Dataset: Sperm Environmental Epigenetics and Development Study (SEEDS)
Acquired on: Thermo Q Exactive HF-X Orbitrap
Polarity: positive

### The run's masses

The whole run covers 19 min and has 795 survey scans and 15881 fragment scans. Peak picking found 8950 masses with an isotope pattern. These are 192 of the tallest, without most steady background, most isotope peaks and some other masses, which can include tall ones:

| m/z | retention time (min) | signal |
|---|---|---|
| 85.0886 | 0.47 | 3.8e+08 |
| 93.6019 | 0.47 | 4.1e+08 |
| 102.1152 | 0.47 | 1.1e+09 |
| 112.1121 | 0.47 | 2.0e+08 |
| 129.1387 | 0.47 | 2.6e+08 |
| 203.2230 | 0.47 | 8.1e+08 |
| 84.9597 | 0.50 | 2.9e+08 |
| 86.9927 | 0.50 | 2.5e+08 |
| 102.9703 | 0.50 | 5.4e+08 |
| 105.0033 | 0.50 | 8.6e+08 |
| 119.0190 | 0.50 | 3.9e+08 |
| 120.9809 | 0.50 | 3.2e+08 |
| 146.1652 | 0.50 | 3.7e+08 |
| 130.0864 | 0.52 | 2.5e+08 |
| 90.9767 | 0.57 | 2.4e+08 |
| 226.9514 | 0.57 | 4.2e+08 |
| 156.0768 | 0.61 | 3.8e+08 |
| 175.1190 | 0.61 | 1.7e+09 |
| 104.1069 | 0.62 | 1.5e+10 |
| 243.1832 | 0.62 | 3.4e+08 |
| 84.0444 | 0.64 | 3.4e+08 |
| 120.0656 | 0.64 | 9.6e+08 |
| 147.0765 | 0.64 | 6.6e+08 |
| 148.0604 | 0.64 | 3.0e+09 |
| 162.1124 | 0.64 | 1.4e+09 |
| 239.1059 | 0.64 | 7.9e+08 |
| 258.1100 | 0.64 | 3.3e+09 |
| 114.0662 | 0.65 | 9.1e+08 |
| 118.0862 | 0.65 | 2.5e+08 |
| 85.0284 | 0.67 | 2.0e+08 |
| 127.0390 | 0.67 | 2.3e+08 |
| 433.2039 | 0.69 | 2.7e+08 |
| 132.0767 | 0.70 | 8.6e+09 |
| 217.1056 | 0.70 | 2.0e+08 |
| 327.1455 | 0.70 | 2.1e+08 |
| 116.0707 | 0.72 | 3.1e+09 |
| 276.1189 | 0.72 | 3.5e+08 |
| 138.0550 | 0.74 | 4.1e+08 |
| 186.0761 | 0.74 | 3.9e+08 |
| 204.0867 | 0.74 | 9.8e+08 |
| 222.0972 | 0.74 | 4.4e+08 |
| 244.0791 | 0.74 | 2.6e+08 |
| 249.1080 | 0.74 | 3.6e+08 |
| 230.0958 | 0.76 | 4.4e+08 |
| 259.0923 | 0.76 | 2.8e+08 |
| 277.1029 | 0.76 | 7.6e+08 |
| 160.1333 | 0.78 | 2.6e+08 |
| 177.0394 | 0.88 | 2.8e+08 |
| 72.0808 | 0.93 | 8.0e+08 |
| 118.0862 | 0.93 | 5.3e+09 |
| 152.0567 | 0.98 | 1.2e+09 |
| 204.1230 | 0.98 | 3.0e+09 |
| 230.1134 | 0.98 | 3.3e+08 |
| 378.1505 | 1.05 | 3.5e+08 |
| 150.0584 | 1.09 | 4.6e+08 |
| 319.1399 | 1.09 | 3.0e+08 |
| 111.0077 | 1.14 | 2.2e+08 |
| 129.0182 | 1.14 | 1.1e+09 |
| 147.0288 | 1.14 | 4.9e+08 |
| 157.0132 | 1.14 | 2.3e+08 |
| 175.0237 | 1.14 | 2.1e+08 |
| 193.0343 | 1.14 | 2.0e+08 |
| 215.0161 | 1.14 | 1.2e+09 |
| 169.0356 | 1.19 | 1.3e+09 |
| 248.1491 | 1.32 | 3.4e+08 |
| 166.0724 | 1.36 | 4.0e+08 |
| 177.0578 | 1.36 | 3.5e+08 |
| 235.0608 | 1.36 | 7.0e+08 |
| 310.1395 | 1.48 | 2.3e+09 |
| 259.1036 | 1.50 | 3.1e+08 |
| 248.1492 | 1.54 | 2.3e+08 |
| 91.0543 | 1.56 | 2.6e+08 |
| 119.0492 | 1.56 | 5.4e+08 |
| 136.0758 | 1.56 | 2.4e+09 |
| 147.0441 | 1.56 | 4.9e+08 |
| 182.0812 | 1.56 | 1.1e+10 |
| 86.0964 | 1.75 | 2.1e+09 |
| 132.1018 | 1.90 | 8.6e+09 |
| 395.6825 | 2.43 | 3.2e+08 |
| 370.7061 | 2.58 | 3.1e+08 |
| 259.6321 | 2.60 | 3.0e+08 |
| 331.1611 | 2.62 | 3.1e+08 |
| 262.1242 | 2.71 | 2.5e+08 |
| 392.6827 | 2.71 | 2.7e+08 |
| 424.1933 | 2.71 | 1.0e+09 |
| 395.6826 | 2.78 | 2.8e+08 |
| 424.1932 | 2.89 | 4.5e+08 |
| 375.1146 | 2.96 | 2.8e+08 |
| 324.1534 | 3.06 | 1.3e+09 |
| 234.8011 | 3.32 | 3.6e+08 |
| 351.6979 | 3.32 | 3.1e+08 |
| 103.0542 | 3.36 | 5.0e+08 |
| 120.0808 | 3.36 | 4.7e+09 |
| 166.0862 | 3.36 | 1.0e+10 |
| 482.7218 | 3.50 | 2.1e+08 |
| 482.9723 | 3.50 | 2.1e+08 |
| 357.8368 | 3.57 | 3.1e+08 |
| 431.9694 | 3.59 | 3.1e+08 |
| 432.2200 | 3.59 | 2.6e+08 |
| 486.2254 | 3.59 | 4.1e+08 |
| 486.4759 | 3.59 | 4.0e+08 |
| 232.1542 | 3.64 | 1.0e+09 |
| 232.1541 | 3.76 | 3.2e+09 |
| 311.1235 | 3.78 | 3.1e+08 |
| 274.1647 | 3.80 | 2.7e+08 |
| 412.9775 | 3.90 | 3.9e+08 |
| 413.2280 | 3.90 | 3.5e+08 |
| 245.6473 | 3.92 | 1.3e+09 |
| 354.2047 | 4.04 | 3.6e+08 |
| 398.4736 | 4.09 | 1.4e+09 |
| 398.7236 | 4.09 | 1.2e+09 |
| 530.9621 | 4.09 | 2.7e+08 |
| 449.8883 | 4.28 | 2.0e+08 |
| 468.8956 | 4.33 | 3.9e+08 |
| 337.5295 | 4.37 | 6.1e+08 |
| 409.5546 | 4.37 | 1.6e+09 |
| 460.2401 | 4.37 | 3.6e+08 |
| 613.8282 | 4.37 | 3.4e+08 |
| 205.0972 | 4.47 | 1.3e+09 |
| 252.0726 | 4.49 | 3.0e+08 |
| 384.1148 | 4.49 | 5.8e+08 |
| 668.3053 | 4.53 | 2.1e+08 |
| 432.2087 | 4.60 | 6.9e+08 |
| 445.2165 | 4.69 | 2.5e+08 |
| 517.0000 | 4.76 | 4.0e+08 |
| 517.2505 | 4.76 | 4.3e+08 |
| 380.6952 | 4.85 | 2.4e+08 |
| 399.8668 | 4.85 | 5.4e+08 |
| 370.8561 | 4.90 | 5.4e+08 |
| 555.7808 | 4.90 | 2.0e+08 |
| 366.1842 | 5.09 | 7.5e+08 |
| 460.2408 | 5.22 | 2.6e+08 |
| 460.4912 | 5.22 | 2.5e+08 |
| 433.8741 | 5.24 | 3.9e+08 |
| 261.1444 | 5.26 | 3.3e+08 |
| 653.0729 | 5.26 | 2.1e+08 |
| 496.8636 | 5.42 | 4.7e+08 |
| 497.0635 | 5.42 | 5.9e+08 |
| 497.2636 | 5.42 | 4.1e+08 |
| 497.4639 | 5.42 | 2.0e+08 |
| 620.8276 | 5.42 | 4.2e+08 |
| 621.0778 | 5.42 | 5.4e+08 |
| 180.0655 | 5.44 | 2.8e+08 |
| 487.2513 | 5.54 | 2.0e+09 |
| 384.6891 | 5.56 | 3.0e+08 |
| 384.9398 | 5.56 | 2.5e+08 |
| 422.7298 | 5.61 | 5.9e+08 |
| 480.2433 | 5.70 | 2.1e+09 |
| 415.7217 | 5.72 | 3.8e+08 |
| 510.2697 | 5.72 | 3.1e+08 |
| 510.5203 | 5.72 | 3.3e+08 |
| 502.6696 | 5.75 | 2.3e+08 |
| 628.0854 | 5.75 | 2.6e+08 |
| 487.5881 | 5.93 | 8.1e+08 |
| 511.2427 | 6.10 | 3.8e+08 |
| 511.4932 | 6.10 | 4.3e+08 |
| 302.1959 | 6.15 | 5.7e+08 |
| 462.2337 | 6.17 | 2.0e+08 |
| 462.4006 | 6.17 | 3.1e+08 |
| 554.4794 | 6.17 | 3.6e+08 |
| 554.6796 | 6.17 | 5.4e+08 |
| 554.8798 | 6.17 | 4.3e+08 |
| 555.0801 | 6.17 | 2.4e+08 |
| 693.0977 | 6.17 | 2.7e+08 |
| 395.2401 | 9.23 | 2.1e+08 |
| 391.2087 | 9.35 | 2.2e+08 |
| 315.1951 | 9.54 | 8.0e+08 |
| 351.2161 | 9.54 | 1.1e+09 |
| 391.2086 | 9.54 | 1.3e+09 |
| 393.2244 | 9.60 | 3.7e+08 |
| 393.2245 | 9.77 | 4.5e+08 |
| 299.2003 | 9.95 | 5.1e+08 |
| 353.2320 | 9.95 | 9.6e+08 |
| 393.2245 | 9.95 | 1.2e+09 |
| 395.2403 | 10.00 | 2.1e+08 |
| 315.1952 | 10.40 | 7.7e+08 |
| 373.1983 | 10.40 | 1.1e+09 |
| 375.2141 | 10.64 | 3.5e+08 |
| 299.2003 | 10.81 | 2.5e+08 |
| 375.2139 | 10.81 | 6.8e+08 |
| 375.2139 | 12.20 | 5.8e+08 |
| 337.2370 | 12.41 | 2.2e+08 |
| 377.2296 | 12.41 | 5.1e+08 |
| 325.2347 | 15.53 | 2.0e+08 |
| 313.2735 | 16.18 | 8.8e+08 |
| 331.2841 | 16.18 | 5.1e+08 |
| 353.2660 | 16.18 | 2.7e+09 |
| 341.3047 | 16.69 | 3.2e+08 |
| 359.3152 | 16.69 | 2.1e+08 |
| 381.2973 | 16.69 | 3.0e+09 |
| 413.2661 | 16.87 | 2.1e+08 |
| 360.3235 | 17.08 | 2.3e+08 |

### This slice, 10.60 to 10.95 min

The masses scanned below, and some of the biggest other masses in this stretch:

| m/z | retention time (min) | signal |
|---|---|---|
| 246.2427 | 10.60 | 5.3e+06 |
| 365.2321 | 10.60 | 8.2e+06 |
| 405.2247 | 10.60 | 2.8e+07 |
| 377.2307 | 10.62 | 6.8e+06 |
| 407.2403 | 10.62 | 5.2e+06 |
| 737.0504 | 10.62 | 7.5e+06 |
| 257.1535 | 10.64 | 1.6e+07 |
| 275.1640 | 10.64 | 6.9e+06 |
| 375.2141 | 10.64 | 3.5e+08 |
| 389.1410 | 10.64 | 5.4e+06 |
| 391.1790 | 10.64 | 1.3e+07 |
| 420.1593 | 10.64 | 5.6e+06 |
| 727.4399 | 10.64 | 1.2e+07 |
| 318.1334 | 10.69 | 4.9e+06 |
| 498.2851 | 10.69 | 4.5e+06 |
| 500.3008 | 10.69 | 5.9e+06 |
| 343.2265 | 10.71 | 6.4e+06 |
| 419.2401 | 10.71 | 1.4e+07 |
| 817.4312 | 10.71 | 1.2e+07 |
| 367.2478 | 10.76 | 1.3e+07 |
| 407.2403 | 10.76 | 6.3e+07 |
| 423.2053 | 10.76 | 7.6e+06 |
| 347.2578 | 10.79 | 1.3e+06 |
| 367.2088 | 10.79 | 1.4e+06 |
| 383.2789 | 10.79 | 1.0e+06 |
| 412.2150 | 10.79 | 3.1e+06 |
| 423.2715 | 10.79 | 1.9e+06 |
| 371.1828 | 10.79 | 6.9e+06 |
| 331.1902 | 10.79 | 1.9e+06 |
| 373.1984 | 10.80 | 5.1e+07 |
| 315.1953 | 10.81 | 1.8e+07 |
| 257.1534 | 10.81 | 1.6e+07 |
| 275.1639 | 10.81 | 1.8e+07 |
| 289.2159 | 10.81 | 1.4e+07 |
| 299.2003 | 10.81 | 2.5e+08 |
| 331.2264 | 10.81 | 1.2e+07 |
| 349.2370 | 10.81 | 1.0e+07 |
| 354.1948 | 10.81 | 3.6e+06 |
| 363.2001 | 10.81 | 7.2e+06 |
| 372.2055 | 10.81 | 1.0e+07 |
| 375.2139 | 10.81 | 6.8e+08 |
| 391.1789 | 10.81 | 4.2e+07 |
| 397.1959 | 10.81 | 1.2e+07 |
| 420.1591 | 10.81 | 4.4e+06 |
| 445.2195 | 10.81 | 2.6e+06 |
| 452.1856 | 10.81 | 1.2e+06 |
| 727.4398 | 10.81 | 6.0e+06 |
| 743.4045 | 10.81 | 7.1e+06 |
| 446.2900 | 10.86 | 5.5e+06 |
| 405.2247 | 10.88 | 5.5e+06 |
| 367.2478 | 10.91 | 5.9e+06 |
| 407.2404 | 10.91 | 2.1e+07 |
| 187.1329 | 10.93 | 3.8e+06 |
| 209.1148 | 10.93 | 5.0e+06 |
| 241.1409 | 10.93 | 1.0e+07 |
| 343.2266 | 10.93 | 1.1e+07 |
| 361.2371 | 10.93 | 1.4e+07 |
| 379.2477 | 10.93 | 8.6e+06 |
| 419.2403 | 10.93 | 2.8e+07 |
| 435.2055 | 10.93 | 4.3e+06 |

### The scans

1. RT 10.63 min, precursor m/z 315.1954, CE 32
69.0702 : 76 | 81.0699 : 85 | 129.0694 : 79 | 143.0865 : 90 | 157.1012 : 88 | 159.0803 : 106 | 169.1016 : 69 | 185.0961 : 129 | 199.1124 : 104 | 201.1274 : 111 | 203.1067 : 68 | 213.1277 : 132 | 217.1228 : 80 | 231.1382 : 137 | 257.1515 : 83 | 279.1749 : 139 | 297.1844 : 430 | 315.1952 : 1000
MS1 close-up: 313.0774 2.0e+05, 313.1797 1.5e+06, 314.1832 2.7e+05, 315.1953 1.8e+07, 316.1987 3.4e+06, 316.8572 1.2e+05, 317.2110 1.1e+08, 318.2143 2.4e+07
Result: The ion is C20H27O3+. Confidence 1.00.
Annotated peaks:
  69.0702 C5H9+
  81.0699 C6H9+
  129.0694 C10H9+
  143.0865 C11H11+
  157.1012 C12H13+
  159.0803 C11H11O+
  169.1016 C13H13+
  185.0961 C13H13O+
  199.1124 C14H15O+
  201.1274 C14H17O+
  203.1067 C13H15O2+
  213.1277 C15H17O+
  217.1228 C14H17O2+
  231.1382 C15H19O2+
  279.1749 C20H23O+
  297.1844 C20H25O2+
  315.1952 precursor

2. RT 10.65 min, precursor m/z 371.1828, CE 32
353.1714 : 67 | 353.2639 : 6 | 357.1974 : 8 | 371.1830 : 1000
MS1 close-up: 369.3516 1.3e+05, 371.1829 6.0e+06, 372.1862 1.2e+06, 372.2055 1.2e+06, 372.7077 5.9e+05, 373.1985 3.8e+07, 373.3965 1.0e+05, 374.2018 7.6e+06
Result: Tentative composition C20H28NaO5+. Confidence 0.87.
Annotated peaks:
  353.1714 C20H26NaO4+
  371.1830 precursor

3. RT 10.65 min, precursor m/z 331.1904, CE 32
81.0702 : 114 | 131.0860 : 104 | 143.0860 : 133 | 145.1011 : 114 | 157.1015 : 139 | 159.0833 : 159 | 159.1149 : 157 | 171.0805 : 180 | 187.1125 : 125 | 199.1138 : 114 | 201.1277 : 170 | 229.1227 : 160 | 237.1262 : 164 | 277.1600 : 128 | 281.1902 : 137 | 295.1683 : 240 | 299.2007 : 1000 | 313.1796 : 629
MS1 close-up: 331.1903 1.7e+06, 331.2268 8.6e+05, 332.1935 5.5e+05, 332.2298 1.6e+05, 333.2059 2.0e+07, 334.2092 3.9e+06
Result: The ion is C20H27O4+.

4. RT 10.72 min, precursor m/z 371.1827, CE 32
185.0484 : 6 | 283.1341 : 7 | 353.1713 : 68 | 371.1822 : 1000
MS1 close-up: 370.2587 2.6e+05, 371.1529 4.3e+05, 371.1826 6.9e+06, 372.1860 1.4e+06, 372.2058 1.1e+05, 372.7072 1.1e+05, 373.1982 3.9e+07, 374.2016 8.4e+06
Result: Tentative composition C20H28NaO5+. Confidence 0.82.
Annotated peaks:
  283.1341 C18H19O3+
  353.1713 C20H26NaO4+
  371.1822 precursor

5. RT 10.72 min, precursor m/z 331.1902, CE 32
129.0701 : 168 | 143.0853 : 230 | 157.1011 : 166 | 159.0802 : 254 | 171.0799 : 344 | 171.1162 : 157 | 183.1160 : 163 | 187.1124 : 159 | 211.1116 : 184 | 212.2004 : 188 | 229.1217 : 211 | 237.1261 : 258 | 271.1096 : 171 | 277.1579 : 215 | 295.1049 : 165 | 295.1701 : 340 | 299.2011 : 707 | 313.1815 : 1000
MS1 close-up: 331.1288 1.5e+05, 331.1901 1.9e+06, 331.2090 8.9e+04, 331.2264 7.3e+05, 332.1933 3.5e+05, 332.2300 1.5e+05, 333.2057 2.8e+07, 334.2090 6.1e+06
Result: Losses from the precursor: 2 H2O to 295.1701, 3 H2O to 277.1579. Fragments with one fitting formula: 157.1011 C12H13+, 143.0853 C11H11+, 129.0701 C10H9+. No formula scored well. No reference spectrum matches.

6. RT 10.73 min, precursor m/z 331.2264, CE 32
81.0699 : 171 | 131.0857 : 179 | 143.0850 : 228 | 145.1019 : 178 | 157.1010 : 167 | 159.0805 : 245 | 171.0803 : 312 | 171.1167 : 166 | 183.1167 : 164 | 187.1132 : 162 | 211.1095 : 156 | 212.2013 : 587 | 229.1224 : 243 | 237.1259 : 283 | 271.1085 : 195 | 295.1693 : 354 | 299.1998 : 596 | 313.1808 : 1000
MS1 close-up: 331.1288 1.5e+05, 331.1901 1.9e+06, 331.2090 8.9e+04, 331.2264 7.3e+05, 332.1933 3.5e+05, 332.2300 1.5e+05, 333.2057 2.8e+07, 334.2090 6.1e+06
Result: The ion is C21H31O3+. This scan alone may not settle the call. Confidence 0.98. The spectrum may be mixed.
Annotated peaks:
  81.0699 C6H9+
  131.0857 C10H11+
  143.0850 C11H11+
  145.1019 C11H13+
  157.1010 C12H13+
  159.0805 C11H11O+
  171.0803 C12H11O+
  171.1167 C13H15+
  183.1167 C14H15+
  229.1224 C15H17O2+
  299.1998 C20H27O2+

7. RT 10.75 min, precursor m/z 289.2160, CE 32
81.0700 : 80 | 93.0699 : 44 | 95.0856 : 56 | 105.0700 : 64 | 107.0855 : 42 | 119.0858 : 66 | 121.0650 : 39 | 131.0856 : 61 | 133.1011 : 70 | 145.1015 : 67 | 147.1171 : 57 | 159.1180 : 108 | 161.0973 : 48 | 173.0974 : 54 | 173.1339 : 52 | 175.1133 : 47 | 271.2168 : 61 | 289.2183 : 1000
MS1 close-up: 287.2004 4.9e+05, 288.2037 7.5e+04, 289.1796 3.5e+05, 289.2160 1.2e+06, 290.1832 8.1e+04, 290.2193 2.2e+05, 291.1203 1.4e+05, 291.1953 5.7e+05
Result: Fragments with one fitting formula: 147.1171 C11H15+, 145.1015 C11H13+, 133.1011 C10H13+, 131.0856 C10H11+, 121.0650 C8H9O+, 119.0858 C9H11+, 107.0855 C8H11+, 105.0700 C8H9+, 95.0856 C7H11+, 93.0699 C7H9+, 81.0700 C6H9+. No formula scored well. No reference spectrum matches.

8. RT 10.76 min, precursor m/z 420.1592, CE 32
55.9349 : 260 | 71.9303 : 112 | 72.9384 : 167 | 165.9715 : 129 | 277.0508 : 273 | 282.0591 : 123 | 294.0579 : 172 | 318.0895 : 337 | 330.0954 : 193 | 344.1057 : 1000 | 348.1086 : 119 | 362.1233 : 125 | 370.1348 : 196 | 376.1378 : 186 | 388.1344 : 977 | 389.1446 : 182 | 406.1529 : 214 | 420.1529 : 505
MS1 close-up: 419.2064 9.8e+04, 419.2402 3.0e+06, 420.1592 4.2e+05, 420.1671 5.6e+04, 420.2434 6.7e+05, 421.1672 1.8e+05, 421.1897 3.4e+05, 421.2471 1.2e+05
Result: Likely iron adduct ion: FeC18H35NO4Cl+. Confidence 0.80. The spectrum may be mixed.

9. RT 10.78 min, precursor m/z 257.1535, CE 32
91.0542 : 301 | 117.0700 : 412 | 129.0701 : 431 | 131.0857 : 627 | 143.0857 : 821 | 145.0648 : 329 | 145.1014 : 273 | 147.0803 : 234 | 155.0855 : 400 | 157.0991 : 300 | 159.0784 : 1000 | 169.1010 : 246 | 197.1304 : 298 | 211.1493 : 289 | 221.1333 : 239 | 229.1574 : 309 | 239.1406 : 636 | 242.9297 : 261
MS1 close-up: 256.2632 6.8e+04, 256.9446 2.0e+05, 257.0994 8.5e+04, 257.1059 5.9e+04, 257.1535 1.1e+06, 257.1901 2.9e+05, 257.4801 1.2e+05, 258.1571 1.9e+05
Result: Losses from the precursor: 2 H2O to 221.1333, CH2O2 to 211.1493. Fragments with one fitting formula: 169.1010 C13H13+, 155.0855 C12H11+, 145.1014 C11H13+, 143.0857 C11H11+, 131.0857 C10H11+, 129.0701 C10H9+, 117.0700 C9H9+, 91.0542 C7H7+. Often a marker: 91.0542 (benzyl or tropylium); isomers are possible. No formula scored well. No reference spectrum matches.

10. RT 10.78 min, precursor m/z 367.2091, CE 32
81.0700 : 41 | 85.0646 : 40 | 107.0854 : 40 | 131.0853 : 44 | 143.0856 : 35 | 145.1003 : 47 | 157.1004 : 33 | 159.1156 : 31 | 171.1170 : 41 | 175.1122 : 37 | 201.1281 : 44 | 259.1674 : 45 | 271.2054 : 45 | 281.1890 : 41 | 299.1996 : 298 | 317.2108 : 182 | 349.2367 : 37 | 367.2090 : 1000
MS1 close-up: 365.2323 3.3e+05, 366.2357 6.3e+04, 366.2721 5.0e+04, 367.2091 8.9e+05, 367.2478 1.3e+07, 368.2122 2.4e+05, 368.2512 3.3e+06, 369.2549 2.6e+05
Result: Tentative composition C18H32NaO6+. The spectrum may be mixed.

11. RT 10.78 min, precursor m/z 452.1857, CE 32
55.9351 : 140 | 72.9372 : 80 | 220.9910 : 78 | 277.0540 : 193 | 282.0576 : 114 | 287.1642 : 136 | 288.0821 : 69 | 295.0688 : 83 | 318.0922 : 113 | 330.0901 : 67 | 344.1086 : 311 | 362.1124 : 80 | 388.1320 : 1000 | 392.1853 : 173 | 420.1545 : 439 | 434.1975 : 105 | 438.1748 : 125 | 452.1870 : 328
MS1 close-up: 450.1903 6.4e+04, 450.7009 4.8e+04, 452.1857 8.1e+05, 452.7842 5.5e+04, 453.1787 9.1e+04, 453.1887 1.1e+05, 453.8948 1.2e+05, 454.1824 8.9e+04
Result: Tentative composition C21H35KNO5S+. This ion alone may not settle the call.

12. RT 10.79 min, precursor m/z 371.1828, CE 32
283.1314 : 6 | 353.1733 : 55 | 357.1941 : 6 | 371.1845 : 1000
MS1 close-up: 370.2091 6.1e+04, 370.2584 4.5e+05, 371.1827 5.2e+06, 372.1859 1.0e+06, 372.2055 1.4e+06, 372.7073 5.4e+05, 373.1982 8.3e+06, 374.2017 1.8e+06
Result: Likely formula C20H28O5 ([M+Na]+, ion C20H28NaO5+). Confidence 0.85.
Annotated peaks:
  283.1314 C16H20NaO3+
  353.1733 C20H26NaO4+
  371.1845 precursor
Candidates for C20H28O5 [M+Na]+, with the chance of each:
  16% Isocohumulone, CC(C)=CCC(=O)C1(O)C(O)=C(C(=O)C(C)C)C(=O)C1CC=C(C)C
  3% Elisapterosin A, CC1CC2C3C(C)(C)OC4(O)C(=O)C5(O)C(C)CCC1C25C(=O)C34C
  81% something else

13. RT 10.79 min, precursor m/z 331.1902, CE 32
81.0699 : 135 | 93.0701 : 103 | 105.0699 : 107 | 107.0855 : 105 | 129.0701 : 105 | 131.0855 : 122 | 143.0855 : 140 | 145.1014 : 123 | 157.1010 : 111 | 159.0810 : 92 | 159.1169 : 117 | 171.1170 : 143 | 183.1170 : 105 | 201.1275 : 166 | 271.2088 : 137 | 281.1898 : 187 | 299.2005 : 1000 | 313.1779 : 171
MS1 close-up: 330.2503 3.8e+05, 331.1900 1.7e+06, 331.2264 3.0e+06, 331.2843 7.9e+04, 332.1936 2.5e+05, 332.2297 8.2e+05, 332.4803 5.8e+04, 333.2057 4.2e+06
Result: The ion is C20H27O4+. Confidence 1.00. The spectrum may be mixed.
Annotated peaks:
  81.0699 C6H9+
  93.0701 C7H9+
  105.0699 C8H9+
  107.0855 C8H11+
  129.0701 C10H9+
  131.0855 C10H11+
  143.0855 C11H11+
  145.1014 C11H13+
  157.1010 C12H13+
  159.0810 C11H11O+
  159.1169 C12H15+
  171.1170 C13H15+
  183.1170 C14H15+
  201.1275 C14H17O+

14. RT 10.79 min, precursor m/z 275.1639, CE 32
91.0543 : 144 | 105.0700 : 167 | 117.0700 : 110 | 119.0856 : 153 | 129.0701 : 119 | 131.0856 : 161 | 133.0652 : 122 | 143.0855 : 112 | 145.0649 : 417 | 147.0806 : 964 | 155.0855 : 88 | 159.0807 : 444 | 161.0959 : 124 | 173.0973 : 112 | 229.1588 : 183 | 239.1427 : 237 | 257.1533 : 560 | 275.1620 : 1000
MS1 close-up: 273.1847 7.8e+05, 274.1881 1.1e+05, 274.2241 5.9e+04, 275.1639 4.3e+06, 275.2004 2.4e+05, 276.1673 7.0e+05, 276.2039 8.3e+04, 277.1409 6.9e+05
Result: Level 3: related to the [M+H-H2O]+ ion of prostaglandin J2, CCCCCC(O)C=CC1=C(C=CCCCCC(=O)O)CCC1=O, with -C3H6 (-42.0470 Da). (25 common, 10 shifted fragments) That gives C17H23O3+. The formula is firmer than the structure.
Annotated peaks:
  91.0543 C7H7+
  105.0700 C8H9+
  117.0700 C9H9+
  119.0856 C9H11+
  129.0701 C10H9+
  131.0856 C10H11+
  133.0652 C9H9O+
  143.0855 C11H11+
  145.0649 C10H9O+
  147.0806 C10H11O+
  155.0855 C12H11+
  159.0807 C11H11O+
  229.1588 C16H21O+
  239.1427 C17H19O+
  257.1533 C17H21O2+
  275.1620 precursor

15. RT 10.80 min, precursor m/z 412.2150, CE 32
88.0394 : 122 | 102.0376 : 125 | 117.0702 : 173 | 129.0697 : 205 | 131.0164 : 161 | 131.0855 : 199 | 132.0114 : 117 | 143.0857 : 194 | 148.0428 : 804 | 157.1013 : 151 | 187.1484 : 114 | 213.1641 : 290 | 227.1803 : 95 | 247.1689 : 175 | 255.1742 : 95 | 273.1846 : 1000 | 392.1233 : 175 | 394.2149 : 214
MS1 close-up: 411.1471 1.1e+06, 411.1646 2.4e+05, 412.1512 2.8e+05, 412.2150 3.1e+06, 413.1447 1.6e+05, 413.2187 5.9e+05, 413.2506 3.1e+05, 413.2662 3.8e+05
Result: Likely formula C21H33NO5S ([M+H]+, ion C21H34NO5S+). Confidence 0.81.
Annotated peaks:
  88.0394 C3H6NO2+
  102.0376 C4H8NS+
  117.0702 C9H9+
  129.0697 C10H9+
  131.0164 C5H7O2S+
  131.0855 C10H11+
  132.0114 C4H6NO2S+
  143.0857 C11H11+
  148.0428 C5H10NO2S+
  157.1013 C12H13+
  187.1484 C14H19+
  213.1641 C16H21+
  227.1803 C17H23+
  247.1689 C16H23O2+
  255.1742 C18H23O+
  273.1846 C18H25O2+

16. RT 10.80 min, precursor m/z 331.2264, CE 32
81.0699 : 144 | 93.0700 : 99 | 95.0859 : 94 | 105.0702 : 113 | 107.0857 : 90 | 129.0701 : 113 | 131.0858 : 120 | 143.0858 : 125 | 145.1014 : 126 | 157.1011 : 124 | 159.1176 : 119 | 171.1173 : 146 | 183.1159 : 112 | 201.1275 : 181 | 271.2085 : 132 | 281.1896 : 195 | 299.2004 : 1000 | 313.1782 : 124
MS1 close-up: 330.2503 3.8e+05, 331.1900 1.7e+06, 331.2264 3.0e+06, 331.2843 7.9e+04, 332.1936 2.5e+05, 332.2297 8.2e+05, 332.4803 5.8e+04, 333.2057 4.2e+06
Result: The ion is C21H31O3+. Confidence 1.00.
Annotated peaks:
  81.0699 C6H9+
  93.0700 C7H9+
  95.0859 C7H11+
  105.0702 C8H9+
  107.0857 C8H11+
  129.0701 C10H9+
  131.0858 C10H11+
  143.0858 C11H11+
  145.1014 C11H13+
  157.1011 C12H13+
  159.1176 C12H15+
  171.1173 C13H15+
  201.1275 C14H17O+
  281.1896 C20H25O+
  299.2004 C20H27O2+

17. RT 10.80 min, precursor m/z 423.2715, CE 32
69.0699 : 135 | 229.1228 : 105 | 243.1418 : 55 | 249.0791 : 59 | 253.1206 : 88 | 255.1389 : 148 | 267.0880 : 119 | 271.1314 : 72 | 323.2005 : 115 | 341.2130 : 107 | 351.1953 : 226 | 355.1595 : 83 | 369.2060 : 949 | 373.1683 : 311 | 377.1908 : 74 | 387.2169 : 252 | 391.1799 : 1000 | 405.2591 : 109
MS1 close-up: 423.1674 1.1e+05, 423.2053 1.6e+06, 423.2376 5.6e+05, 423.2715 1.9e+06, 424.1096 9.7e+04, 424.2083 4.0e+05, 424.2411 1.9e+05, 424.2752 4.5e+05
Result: Fragments with one fitting formula: 69.0699 C5H9+. No formula scored well. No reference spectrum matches. The spectrum may be mixed.

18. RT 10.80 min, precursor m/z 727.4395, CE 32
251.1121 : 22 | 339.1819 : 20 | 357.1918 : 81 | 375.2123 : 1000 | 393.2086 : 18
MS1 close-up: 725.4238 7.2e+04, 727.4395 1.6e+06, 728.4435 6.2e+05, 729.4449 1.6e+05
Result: Tentative composition C40H64NaO10+. This scan alone may not settle the call. Confidence 0.88.
Annotated peaks:
  357.1918 C18H29O7+
  375.2123 C29H27+

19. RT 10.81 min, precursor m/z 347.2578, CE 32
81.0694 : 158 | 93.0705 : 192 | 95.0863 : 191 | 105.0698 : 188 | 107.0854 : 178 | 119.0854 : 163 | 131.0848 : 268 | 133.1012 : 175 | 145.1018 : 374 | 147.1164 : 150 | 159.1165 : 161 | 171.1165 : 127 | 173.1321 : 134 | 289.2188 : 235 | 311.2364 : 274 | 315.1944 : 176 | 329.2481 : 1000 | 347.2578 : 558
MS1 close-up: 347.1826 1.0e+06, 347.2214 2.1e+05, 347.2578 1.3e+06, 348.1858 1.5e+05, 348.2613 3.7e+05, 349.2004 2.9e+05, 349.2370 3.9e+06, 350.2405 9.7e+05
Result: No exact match. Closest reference: pregnenolone, CC(=O)C1CCC2C3CC=C4CC(O)CCC4(C)C3CCC12C ([M+H]+ 317.2475), shifted by +30.0106 (+CH2O). 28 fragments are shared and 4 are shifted. That gives C22H34O3 ([M+H]+). The scaffold is a hypothesis.
Annotated peaks:
  81.0694 C6H9+
  93.0705 C7H9+
  95.0863 C7H11+
  105.0698 C8H9+
  107.0854 C8H11+
  119.0854 C9H11+
  131.0848 C10H11+
  133.1012 C10H13+
  145.1018 C11H13+
  147.1164 C11H15+
  159.1165 C12H15+
  171.1165 C13H15+
  173.1321 C13H17+
  311.2364 C22H31O+
  329.2481 C22H33O2+
  347.2578 precursor

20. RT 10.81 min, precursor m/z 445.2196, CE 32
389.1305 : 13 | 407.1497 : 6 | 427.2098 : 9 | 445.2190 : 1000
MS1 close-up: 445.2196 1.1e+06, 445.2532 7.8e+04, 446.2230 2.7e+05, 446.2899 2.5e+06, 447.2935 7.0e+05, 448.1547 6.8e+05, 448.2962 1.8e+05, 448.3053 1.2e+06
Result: Tentative composition C23H34NaO7+. This ion alone may not settle the call.

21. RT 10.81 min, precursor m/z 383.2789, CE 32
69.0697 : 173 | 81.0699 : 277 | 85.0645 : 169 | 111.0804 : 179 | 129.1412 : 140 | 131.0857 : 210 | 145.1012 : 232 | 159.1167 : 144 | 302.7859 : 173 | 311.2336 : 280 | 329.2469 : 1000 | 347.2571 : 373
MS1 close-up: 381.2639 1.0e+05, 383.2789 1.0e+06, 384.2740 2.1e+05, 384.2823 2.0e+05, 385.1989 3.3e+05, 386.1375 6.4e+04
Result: The ion is C22H39O5+. Confidence 0.99.
Annotated peaks:
  69.0697 C5H9+
  81.0699 C6H9+
  85.0645 C5H9O+
  111.0804 C7H11O+
  131.0857 C10H11+
  145.1012 C11H13+
  159.1167 C12H15+
  329.2469 C22H33O2+
  347.2571 C22H35O3+

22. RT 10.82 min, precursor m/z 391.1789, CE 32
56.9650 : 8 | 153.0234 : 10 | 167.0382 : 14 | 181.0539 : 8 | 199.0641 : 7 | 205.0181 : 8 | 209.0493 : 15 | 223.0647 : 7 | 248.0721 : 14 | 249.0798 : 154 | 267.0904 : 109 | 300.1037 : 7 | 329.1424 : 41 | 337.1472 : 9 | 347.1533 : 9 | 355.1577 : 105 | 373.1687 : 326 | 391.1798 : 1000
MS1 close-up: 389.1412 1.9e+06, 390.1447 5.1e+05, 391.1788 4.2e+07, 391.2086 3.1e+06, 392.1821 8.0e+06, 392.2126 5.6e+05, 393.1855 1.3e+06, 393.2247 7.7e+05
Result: Losses from the precursor: H2O to 373.1687, 2 H2O to 355.1577. No formula scored well. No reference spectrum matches.

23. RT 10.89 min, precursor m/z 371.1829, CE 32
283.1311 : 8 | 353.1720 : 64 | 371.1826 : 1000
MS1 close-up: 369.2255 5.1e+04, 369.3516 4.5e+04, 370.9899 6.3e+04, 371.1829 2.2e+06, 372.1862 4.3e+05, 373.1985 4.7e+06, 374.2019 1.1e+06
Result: The ion is C20H28NaO5+. Confidence 0.92.
Annotated peaks:
  283.1311 C16H20NaO3+
  353.1720 C20H26NaO4+
  371.1826 precursor

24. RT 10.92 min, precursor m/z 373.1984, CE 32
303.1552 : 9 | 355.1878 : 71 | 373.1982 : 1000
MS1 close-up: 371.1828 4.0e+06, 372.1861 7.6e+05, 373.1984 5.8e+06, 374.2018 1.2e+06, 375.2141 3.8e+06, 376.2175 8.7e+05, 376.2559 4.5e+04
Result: Likely formula C20H30O5 ([M+Na]+, ion C20H30NaO5+). Confidence 0.96.
Annotated peaks:
  355.1878 C20H28NaO4+
  373.1982 precursor
Candidates for C20H30O5 [M+Na]+, with the chance of each:
  15% C=CC1(C)CC(=O)C2(O)C(C)(O1)C(O)C=C1C(C)(C)CCC(O)C12C
  12% CC(C)=CCC1C(=O)C(C(=O)C(C)C)C(=O)C1(O)C(=O)CCC(C)C
  73% something else

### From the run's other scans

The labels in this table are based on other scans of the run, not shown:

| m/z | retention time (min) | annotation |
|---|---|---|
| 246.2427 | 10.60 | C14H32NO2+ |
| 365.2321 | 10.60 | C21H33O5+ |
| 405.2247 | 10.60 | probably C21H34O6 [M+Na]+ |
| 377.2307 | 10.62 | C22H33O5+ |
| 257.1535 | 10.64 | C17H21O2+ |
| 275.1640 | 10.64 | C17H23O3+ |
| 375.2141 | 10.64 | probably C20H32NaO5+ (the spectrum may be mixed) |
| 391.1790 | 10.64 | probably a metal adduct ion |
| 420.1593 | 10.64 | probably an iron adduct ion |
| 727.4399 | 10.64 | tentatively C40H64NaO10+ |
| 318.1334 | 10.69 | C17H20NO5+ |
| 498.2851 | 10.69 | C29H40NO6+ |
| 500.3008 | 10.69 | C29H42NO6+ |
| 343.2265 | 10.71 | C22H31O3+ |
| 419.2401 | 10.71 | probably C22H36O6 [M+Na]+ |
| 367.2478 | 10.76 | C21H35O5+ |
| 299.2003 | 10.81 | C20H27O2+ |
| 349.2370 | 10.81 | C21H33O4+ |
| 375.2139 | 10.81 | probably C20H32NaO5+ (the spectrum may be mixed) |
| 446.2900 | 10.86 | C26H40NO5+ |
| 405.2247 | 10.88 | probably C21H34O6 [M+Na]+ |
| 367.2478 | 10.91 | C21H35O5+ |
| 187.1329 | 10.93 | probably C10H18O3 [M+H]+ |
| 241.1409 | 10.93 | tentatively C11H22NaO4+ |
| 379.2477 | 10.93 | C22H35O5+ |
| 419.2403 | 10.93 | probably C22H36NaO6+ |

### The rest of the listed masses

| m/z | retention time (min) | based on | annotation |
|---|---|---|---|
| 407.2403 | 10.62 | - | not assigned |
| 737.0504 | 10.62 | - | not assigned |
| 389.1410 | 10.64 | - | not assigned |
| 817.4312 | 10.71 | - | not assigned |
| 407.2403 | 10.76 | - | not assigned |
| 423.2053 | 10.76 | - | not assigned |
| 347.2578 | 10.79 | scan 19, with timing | C22H35O3+, probably an in-source fragment of the molecule that gives 383.2789 (C22H39O5+) |
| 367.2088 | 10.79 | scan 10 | tentatively C18H32NaO6+ (the spectrum may be mixed) |
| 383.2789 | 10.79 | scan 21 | C22H39O5+ |
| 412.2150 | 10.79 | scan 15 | probably C21H33NO5S [M+H]+ |
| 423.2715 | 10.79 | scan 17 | not assigned |
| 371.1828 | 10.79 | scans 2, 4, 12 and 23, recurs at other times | probably C20H28O5 [M+Na]+ (perhaps background, or a peak's tail) |
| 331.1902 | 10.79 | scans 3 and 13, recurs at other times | probably C20H27O4+ (perhaps background, or a peak's tail) |
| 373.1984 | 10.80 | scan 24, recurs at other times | probably C20H30O5 [M+Na]+ (perhaps background, or a peak's tail) |
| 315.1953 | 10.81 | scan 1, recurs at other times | C20H27O3+ (perhaps background, or a peak's tail) |
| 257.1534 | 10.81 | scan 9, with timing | probably an in-source fragment of the molecule that gives 275.1639 (C17H23O3+) |
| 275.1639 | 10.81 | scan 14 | C17H23O3+ |
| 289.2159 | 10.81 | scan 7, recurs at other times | not assigned (perhaps background, or a peak's tail) |
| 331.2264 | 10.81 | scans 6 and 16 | probably C21H31O3+ (the spectrum may be mixed) |
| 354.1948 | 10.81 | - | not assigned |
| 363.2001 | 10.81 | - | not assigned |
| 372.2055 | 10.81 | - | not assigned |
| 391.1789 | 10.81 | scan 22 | not assigned |
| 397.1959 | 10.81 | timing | probably [M+2Na-H]+ of the molecule that gives 375.2139 (C20H32O5) |
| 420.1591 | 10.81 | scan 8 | probably an iron adduct ion |
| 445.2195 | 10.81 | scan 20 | tentatively C23H34NaO7+ |
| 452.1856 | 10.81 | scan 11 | tentatively C21H35KNO5S+ |
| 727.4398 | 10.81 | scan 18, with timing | probably [2M+Na]+ of the molecule that gives 375.2139 (C20H32O5) |
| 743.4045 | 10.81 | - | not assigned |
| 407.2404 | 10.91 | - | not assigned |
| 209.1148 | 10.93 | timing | probably [M+Na]+ of the molecule that gives 187.1329 (C10H18O3) |
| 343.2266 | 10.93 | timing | probably [M+H-2H2O]+ of the molecule that gives 379.2477 (C22H34O5) |
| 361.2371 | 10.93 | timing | probably [M+H-H2O]+ of the molecule that gives 379.2477 (C22H34O5) |
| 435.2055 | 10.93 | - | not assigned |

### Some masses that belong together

- At 10.81 min, 3 masses probably come from one molecule, C20H32O5: 375.2139 [M+Na]+, 397.1959 [M+2Na-H]+ and 727.4398 [2M+Na]+.
- At 10.93 min, 2 masses probably come from one molecule, C10H18O3: 187.1329 [M+H]+ and 209.1148 [M+Na]+.
- At 10.93 min, 3 masses probably come from one molecule, C22H34O5: 379.2477 [M+H]+, 361.2371 [M+H-H2O]+ and 343.2266 [M+H-2H2O]+.